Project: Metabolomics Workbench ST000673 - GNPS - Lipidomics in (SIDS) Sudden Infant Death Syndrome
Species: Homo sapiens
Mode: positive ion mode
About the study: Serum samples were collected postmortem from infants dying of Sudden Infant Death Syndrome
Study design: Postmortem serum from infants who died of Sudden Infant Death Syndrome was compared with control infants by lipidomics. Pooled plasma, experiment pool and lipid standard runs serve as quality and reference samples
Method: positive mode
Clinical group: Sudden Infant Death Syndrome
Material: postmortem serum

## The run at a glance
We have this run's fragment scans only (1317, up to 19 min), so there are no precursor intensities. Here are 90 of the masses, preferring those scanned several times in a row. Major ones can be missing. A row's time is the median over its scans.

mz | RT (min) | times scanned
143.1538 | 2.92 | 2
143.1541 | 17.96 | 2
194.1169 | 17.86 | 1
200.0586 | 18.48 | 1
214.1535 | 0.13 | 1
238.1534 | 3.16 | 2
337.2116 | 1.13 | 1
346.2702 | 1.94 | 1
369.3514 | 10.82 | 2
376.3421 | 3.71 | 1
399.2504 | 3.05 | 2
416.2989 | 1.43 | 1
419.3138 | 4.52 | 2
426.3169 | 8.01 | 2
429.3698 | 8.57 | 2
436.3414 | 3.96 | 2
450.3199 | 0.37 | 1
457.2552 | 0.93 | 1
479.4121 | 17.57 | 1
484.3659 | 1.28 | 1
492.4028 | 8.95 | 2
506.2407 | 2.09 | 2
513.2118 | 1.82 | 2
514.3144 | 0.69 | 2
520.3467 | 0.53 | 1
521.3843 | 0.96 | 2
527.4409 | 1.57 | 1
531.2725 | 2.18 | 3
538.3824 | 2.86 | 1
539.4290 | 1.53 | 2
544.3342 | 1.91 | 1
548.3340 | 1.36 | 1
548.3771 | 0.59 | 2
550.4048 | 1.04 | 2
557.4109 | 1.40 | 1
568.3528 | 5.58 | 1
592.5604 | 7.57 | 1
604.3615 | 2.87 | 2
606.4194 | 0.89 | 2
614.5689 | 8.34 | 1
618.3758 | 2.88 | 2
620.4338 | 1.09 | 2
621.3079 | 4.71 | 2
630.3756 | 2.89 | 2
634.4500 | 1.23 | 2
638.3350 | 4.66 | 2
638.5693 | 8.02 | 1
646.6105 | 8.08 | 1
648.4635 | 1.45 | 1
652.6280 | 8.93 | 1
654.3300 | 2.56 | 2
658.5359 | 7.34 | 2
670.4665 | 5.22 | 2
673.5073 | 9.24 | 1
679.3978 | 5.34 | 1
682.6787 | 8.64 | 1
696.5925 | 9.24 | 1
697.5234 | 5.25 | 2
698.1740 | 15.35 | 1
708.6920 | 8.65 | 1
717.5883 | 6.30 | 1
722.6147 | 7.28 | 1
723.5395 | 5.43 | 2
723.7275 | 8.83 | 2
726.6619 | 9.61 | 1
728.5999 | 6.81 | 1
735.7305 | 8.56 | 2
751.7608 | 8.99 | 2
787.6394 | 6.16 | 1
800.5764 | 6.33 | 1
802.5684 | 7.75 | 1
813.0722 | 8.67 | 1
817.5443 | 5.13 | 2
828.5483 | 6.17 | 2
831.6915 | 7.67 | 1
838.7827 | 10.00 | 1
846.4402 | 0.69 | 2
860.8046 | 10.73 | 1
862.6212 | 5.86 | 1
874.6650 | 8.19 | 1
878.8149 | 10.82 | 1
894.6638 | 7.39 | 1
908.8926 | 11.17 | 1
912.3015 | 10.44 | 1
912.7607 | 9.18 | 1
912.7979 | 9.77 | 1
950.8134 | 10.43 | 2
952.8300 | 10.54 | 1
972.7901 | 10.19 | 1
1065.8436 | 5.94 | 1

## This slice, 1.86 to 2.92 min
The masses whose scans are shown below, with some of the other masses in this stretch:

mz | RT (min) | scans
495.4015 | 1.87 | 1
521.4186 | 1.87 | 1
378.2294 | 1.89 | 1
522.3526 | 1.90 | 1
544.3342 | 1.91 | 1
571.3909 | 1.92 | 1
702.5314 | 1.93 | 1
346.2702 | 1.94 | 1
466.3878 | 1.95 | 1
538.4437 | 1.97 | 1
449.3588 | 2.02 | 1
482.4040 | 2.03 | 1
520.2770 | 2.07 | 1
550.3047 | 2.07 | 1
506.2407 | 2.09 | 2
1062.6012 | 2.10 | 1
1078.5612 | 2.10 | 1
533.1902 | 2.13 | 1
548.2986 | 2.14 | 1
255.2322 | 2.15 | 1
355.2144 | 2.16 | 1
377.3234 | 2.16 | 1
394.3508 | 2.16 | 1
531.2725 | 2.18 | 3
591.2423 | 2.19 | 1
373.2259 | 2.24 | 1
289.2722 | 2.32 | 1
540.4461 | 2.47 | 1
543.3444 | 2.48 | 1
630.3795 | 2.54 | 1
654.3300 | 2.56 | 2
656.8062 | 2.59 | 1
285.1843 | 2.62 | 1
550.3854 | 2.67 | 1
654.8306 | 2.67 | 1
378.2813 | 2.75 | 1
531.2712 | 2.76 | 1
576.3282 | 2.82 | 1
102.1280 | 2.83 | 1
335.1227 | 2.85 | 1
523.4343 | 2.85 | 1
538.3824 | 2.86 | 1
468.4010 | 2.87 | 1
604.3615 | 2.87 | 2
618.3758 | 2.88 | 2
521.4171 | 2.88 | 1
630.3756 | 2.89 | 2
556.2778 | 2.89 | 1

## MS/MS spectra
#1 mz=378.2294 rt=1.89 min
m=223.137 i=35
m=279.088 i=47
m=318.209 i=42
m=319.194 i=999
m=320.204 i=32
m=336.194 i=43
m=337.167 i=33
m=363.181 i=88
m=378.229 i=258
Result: Formula candidates: C18H36NO5S+, score 0.18. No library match.

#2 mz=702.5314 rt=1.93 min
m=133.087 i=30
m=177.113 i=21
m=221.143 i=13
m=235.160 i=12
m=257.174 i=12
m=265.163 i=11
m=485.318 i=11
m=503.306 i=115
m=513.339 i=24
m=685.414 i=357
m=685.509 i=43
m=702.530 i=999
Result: Losses from the precursor: NH3 to 685.509. Best ion formula, uncertain: C35H76NO12+.

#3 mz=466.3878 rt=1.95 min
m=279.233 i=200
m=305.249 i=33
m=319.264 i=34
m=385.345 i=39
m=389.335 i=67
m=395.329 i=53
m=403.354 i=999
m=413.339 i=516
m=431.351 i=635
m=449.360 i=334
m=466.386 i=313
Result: Ion formula C28H52NO4+; adduct and structure open. (p = 1.00)

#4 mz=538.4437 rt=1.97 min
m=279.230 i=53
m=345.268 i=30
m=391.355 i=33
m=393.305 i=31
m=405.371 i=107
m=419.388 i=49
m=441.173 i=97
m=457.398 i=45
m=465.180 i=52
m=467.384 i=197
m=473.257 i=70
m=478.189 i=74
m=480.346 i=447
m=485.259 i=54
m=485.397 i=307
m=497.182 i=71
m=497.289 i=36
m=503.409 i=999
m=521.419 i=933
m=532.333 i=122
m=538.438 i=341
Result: Losses from the precursor: NH3 to 521.419, H2O + NH3 to 503.409. Likely formula C32H56O5 ([M+NH4]+, ion C32H60NO5+). This scan alone may not settle the call. (p = 0.81)

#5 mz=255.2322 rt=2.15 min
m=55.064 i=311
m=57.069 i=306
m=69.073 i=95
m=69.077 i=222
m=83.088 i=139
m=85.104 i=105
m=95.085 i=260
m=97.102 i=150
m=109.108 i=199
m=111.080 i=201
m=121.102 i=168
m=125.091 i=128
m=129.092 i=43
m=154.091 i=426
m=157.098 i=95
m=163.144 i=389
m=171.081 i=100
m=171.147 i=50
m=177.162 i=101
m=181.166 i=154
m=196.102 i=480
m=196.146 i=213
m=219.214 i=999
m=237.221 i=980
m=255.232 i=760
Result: Losses from the precursor: H2O to 237.221. Likely formula C16H30O2 ([M+H]+, ion C16H31O2+).

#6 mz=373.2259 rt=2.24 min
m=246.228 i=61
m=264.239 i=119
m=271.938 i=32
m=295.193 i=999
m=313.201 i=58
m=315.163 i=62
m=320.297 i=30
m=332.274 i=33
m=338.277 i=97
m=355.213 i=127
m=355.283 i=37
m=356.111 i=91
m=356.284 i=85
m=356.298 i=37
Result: Formula candidates: C25H29N2O+, score 0.37; C17H33N4O3S+, score 0.13. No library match.

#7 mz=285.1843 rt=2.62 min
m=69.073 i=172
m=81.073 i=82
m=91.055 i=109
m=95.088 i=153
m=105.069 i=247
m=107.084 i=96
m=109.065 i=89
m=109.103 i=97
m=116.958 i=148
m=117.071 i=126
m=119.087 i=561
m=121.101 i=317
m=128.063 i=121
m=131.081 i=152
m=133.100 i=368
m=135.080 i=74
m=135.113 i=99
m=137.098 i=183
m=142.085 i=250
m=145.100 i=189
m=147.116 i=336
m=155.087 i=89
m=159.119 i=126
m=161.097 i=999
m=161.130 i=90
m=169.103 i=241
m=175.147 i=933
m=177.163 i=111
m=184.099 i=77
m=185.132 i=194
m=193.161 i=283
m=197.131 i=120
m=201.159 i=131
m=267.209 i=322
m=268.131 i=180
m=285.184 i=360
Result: Assigned product ions: 175.147 C13H19+, 161.097 C11H13O+. Ion formula C19H25O2+; adduct and structure open. (p = 0.92).
Ranked candidates for C19H24O2 [M+H]+: androst-4,9(11)-dien-3,17-dione, CC12CCC(=O)C=C1CCC1C2=CCC2(C)C(=O)CCC12 0.22; not listed 0.78

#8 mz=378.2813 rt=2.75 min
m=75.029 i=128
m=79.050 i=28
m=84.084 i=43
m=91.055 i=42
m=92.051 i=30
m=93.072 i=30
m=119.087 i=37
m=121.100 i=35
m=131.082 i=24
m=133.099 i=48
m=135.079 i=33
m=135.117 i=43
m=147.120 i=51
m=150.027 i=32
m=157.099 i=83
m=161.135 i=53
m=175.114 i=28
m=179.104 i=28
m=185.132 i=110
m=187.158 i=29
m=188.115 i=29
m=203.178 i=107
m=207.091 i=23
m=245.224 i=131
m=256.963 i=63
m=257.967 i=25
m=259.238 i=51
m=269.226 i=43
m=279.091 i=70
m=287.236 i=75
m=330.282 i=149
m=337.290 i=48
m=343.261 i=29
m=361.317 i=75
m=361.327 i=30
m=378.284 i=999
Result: Low-mass fragments fit 135.117 C10H15+, 91.055 C7H7+. No confident formula. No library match.

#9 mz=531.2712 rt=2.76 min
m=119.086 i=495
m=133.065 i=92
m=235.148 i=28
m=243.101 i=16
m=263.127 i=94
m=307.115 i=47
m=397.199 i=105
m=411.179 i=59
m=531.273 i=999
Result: Low-mass fragments fit 119.086 C9H11+. Formula candidates: C33H39O6+, score 0.47. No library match.

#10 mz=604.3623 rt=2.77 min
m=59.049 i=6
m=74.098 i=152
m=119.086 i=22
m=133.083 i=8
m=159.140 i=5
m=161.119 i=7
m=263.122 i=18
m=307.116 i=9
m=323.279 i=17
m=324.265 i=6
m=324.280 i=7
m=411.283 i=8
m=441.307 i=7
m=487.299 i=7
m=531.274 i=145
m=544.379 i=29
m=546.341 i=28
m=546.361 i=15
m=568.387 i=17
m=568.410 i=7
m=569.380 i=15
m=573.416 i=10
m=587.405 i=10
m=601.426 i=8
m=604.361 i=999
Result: Losses from the precursor: HCl to 568.387. Low-mass fragments fit 119.086 C9H11+. No confident formula. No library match.

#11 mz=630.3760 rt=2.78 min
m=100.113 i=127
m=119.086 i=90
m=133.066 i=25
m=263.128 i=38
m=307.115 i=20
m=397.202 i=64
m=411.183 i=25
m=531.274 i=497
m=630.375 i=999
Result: Low-mass fragments fit 119.086 C9H11+, 100.113 C6H14N+. Formula candidates: C39H52NO6+, score 0.23; C32H57NO9P+, score 0.13. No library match.

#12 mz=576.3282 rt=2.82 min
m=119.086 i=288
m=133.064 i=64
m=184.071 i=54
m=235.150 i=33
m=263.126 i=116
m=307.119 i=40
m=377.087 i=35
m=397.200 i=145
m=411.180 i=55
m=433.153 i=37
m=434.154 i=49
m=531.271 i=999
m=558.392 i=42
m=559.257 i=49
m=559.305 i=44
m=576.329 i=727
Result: Losses from the precursor: C2H7N to 531.271. Low-mass fragments fit 119.086 C9H11+. Formula candidates: C35H46NO6+, score 0.36; C30H46N3O8+, score 0.16. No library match.

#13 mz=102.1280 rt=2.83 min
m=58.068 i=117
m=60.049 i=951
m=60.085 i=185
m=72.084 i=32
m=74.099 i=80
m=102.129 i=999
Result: Best ion formula, uncertain: C6H16N+.

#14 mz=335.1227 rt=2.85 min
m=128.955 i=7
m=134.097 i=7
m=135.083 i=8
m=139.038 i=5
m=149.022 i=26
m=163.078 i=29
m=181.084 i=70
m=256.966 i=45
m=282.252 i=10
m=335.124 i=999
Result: Best ion formula, uncertain: C19H20NaO4+. Another ion of the same compound would help confirm this.

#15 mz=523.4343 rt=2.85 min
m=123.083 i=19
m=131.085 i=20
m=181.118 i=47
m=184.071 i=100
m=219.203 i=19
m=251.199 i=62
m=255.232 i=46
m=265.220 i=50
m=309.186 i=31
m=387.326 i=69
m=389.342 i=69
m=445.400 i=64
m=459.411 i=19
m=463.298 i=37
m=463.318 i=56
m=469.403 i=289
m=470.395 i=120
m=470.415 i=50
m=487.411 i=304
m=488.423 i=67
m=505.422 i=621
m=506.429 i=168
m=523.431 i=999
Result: Losses from the precursor: H2O to 505.422, 3 H2O to 469.403. Best ion formula, uncertain: C32H59O5+. (p = 0.74)

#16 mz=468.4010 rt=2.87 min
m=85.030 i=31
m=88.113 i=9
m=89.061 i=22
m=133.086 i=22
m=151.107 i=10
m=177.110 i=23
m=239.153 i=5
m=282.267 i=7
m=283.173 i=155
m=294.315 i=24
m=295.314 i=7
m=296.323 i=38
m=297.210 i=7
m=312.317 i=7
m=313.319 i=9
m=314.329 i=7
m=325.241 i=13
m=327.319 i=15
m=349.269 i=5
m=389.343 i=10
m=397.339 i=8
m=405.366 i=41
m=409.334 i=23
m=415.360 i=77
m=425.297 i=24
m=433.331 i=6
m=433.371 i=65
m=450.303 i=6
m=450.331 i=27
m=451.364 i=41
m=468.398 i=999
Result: Low-mass fragments fit 151.107 C5H15N2O3+, 89.061 C4H9O2+, 88.113 C5H14N+. No confident formula. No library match.

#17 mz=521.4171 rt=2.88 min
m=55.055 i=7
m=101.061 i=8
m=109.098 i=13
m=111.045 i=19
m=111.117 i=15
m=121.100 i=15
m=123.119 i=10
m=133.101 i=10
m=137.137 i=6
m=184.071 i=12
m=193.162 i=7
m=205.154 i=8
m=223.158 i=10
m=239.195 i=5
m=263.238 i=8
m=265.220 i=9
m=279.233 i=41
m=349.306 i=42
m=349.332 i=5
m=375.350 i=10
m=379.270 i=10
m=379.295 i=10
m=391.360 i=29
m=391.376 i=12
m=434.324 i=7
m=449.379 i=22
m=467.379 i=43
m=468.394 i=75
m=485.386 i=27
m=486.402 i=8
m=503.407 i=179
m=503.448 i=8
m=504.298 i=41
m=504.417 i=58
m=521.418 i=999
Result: Losses from the precursor: H2O to 503.407. Best ion formula, uncertain: C32H57O5+. This scan alone may not settle the call. (p = 0.83).
Ranked candidates for C32H56O5 [M+H]+: CCCCCCCCOC(=O)CCC(C)C1CCC2C3C(O)CC4CC(O)CCC4(C)C3CC(O)C12C 0.11; CC(C)CCCCCOC(=O)CCC(C)C1CCC2C3C(O)CC4CC(O)CCC4(C)C3CC(O)C12C 0.05; not listed 0.84

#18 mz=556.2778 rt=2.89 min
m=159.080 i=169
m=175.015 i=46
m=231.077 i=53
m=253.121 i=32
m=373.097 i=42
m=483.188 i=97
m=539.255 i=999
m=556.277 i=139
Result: Losses from the precursor: NH3 to 539.255. Formula candidates: C33H38N3O5+, score 0.35; C31H39N3NaO5+, score 0.09. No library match.

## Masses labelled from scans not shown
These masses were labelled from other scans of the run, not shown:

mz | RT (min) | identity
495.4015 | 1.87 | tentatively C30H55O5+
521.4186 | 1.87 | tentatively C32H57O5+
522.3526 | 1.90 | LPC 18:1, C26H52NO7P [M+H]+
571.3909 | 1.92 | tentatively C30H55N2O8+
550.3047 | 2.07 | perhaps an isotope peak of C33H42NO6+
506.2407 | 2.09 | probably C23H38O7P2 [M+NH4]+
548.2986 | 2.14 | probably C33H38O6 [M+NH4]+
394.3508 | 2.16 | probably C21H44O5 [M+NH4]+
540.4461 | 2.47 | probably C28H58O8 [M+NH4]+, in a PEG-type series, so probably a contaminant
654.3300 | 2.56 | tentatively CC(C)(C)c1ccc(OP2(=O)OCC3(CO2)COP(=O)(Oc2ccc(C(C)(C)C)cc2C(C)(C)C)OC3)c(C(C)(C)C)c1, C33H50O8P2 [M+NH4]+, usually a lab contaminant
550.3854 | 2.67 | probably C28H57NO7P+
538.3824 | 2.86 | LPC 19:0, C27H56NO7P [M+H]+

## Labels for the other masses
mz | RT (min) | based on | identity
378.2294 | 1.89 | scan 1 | unlabelled
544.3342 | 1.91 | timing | probably [M+Na]+ of the molecule that gives 522.3526 (LPC 18:1)
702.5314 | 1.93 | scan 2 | tentatively C35H76NO12+
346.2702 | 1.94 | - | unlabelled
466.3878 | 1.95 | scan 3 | C28H52NO4+
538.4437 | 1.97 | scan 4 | probably C32H56O5 [M+NH4]+
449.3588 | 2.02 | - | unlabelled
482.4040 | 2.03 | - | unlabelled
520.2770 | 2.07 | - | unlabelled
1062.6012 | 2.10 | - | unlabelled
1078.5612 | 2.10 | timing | probably [2M+NH4]+ of the molecule that gives 548.2986 (C33H38O6)
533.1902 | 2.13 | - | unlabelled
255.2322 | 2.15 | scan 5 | probably C16H30O2 [M+H]+
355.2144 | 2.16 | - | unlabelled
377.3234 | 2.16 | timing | probably [M+H]+ of the molecule that gives 394.3508 (C21H44O5)
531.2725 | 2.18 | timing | probably [M+H]+ of the molecule that gives 548.2986 (C33H38O6)
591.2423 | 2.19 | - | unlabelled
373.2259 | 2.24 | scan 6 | unlabelled
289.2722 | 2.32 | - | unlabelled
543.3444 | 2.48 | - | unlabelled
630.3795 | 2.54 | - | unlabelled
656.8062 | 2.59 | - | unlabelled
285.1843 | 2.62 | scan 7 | C19H25O2+
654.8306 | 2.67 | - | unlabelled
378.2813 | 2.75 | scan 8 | unlabelled
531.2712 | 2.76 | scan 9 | unlabelled
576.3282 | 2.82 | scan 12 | unlabelled
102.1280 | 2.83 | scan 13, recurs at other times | tentatively C6H16N+ (perhaps background, or a peak's tail)
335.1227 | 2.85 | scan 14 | tentatively C19H20NaO4+
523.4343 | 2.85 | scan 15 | tentatively C32H59O5+
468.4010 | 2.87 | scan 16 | unlabelled
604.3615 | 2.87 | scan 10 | unlabelled
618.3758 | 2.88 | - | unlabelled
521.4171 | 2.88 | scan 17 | tentatively C32H57O5+
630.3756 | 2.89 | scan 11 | unlabelled
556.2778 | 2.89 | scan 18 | unlabelled

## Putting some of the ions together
- At 1.90 min, 2 masses probably come from one molecule, LPC 18:1 (C26H52NO7P): 522.3526 [M+H]+ and 544.3342 [M+Na]+.
- At 2.14 min, 3 masses probably come from one molecule, C33H38O6: 548.2986 [M+NH4]+, 531.2725 [M+H]+ and 1078.5612 [2M+NH4]+.
- At 2.16 min, 2 masses probably come from one molecule, C21H44O5: 394.3508 [M+NH4]+ and 377.3234 [M+H]+.